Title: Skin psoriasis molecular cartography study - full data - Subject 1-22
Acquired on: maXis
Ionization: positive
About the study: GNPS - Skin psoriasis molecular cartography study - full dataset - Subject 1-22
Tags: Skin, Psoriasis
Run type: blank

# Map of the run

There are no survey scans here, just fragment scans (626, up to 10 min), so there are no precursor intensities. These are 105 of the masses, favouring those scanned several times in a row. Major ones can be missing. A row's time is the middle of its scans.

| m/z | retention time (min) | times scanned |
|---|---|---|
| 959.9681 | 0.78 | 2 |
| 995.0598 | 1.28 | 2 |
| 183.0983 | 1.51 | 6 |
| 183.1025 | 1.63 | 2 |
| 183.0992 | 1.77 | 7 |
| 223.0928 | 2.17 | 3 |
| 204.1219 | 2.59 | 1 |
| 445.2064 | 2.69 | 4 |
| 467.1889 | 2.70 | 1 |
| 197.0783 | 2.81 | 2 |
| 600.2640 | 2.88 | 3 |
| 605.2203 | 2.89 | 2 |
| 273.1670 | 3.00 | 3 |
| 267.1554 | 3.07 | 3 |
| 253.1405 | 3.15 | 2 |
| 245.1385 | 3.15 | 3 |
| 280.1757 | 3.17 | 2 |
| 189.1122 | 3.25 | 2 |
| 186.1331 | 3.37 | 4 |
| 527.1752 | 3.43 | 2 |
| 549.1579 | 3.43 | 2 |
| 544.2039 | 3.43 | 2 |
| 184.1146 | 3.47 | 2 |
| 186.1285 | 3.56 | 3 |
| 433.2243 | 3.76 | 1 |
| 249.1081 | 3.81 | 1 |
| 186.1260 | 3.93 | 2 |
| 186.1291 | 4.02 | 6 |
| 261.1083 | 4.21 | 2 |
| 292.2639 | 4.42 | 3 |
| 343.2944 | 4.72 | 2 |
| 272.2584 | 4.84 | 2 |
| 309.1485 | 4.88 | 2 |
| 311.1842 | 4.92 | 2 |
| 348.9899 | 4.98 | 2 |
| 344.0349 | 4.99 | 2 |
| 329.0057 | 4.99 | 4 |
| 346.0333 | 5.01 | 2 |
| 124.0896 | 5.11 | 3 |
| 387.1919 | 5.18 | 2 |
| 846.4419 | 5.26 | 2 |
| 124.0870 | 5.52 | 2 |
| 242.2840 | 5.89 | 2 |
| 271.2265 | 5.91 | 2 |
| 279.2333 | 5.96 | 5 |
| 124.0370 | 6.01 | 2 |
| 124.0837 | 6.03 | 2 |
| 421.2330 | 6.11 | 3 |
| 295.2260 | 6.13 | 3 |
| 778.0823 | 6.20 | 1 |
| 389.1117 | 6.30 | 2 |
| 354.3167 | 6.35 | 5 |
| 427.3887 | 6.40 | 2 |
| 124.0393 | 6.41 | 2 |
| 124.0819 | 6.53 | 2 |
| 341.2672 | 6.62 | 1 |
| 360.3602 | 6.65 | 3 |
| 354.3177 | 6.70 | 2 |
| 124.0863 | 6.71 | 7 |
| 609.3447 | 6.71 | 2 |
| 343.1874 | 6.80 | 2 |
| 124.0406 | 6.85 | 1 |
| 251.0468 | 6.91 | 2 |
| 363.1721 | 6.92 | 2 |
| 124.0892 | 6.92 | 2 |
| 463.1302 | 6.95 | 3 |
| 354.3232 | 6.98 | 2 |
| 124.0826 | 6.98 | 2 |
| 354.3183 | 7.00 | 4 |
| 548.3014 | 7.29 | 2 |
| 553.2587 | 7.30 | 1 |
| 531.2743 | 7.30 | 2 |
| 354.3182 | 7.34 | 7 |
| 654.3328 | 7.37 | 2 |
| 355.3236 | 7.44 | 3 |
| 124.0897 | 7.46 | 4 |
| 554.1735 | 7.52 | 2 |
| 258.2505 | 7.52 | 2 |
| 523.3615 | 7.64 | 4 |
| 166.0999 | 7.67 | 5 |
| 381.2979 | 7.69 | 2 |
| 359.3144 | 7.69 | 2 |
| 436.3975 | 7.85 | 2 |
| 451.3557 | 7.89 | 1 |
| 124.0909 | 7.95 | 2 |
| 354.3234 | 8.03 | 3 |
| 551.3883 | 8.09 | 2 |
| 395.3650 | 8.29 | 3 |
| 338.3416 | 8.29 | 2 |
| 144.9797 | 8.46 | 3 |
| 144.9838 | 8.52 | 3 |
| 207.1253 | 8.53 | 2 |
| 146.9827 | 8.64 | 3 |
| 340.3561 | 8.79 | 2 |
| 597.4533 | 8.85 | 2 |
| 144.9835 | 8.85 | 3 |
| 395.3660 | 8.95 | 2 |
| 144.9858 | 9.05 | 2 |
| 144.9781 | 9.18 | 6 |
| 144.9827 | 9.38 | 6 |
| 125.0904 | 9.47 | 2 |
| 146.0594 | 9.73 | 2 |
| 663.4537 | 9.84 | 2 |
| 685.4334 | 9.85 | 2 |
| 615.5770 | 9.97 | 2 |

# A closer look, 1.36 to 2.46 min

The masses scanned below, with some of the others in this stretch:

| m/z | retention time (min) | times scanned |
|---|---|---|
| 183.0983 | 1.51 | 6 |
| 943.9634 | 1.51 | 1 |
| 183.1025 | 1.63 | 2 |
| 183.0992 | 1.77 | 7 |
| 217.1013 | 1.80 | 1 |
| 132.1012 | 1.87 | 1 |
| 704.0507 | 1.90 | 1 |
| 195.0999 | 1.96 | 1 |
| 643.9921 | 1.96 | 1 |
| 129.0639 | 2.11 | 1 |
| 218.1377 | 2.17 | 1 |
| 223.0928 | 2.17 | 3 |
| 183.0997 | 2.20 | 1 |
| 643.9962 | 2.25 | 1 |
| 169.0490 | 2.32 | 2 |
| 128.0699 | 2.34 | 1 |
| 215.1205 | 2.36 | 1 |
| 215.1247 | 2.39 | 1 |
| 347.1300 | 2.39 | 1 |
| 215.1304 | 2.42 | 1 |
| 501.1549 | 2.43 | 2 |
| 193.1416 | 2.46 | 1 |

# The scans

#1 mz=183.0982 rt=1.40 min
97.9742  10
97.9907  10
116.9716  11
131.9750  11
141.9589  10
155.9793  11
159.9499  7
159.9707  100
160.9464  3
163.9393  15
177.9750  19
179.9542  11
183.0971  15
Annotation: Tentative composition C6H11N6O+. A better scan would help confirm this. Some main peaks are unassigned, so the spectrum may be mixed.

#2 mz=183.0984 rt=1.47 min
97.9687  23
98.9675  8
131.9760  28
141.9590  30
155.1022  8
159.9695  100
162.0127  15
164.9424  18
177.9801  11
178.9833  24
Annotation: Likely inorganic or metal-containing ion.

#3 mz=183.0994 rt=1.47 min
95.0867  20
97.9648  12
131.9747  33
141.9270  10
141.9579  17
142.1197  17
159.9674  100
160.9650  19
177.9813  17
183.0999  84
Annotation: Tentative composition C6H11N6O+. A better scan would help confirm this. Some main peaks are unassigned, so the spectrum may be mixed.

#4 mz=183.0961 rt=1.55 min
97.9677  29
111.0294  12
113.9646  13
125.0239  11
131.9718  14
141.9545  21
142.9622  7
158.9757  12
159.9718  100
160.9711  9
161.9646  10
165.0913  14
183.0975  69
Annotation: Likely inorganic or metal-containing ion. A better scan would help confirm this.

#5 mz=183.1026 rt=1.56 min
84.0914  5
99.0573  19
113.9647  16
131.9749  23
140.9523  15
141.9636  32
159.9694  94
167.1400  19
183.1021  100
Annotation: Likely inorganic or metal-containing ion.

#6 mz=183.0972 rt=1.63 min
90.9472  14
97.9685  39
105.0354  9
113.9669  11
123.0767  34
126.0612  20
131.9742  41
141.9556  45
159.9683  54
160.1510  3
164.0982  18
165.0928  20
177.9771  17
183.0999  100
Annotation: Likely inorganic or metal-containing ion.

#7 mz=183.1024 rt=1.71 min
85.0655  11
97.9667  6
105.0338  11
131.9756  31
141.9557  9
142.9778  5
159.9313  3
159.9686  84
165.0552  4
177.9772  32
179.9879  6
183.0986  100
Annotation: Likely inorganic or metal-containing ion.

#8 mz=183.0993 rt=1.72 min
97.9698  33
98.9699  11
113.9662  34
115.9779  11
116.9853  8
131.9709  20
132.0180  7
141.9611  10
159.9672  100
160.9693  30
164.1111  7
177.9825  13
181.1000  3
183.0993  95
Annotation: Likely inorganic or metal-containing ion.

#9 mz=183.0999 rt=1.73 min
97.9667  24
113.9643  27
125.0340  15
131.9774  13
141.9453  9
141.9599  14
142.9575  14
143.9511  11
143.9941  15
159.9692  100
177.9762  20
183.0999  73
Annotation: Likely inorganic or metal-containing ion.

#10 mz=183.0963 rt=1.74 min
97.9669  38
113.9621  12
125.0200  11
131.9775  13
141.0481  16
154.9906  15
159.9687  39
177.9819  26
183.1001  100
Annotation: Likely inorganic or metal-containing ion. A better scan would help confirm this.

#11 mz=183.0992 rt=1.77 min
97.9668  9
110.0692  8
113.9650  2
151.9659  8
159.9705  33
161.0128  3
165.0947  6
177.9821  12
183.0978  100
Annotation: Tentative composition C8H16NaO3+. A better scan would help confirm this.

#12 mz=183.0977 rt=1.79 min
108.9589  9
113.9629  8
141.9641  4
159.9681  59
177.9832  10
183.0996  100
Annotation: Likely inorganic or metal-containing ion.

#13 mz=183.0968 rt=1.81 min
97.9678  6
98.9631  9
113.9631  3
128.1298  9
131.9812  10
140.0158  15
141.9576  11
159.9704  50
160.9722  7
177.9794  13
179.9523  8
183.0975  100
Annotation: Likely inorganic or metal-containing ion. A better scan would help confirm this.

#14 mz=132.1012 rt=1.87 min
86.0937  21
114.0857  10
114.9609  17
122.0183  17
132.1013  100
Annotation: Composition C6H14NO2+; not identified further.

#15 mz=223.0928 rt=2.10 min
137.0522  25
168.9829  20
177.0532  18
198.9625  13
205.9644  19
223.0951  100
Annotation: Tentative composition C10H16NaO4+. A better scan would help confirm this.

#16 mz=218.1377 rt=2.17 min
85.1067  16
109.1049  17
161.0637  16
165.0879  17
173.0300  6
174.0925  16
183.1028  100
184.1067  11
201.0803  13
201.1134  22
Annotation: Likely formula C10H16O4 ([M+NH4]+, ion C10H20NO4+). A better scan would help confirm this.
Annotated peaks:
  183.1028 = C10H15O3+ loss of H2O + NH3
  201.1134 = C10H17O4+ loss of NH3
Ranked candidates for C10H16O4 [M+NH4]+:
  6,9-dioxo-decanoic acid, CC(=O)CCC(=O)CCCCC(=O)O 0.05
  2-[1-(carboxymethyl)cyclohexyl]acetic acid, O=C(O)CC1(CC(=O)O)CCCCC1 0.03
  CC12CCC3(C)C(C)(OOC3(C)O1)O2 0.03
  something else 0.89

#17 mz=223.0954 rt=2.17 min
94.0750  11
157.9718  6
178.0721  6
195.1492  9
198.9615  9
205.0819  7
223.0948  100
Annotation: Elutes with scan 16, and the two masses fit one molecule, C10H16O4, as [M+NH4]+ there and [M+Na]+ here. So this ion is probably C10H16NaO4+.

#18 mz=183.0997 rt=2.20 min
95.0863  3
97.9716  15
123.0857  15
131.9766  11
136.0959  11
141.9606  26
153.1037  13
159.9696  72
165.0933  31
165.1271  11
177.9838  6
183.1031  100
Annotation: Likely inorganic or metal-containing ion.

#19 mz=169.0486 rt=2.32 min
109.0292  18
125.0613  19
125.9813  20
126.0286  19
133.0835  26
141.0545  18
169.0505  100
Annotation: Tentative composition C8H9O4+.

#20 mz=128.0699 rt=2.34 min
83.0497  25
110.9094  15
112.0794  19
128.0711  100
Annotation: Tentative composition C6H10NO2+.

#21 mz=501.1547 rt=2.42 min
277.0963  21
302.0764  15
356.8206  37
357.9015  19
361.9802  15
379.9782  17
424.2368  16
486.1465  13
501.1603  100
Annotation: Tentative composition C20H30NaO13+. This ion alone may not settle the call.

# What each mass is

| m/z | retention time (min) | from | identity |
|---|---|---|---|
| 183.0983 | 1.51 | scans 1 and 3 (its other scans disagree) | tentatively C6H11N6O+ (the spectrum may be mixed) |
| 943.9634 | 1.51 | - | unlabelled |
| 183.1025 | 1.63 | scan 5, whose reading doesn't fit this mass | unlabelled |
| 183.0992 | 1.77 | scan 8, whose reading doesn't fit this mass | unlabelled |
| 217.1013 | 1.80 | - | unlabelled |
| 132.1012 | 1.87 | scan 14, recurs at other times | probably C6H14NO2+ (perhaps background, or a peak's tail) |
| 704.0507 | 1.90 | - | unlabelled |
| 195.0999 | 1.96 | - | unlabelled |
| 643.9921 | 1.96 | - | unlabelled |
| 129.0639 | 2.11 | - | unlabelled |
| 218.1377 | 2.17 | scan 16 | probably C10H16O4 [M+NH4]+ |
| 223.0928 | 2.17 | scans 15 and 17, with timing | probably [M+Na]+ of the molecule that gives 218.1377 (C10H16O4) |
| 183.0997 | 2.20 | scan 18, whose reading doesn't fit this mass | unlabelled |
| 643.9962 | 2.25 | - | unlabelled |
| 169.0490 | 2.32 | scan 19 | tentatively C8H9O4+ |
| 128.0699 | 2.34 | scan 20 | tentatively C6H10NO2+ |
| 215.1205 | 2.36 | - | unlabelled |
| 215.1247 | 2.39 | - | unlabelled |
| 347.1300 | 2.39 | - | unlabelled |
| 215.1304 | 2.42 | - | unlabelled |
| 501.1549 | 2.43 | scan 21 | tentatively C20H30NaO13+ |
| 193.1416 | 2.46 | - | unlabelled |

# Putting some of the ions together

- At 2.17 min, 2 masses probably come from one molecule, C10H16O4: 218.1377 [M+NH4]+ and 223.0928 [M+Na]+.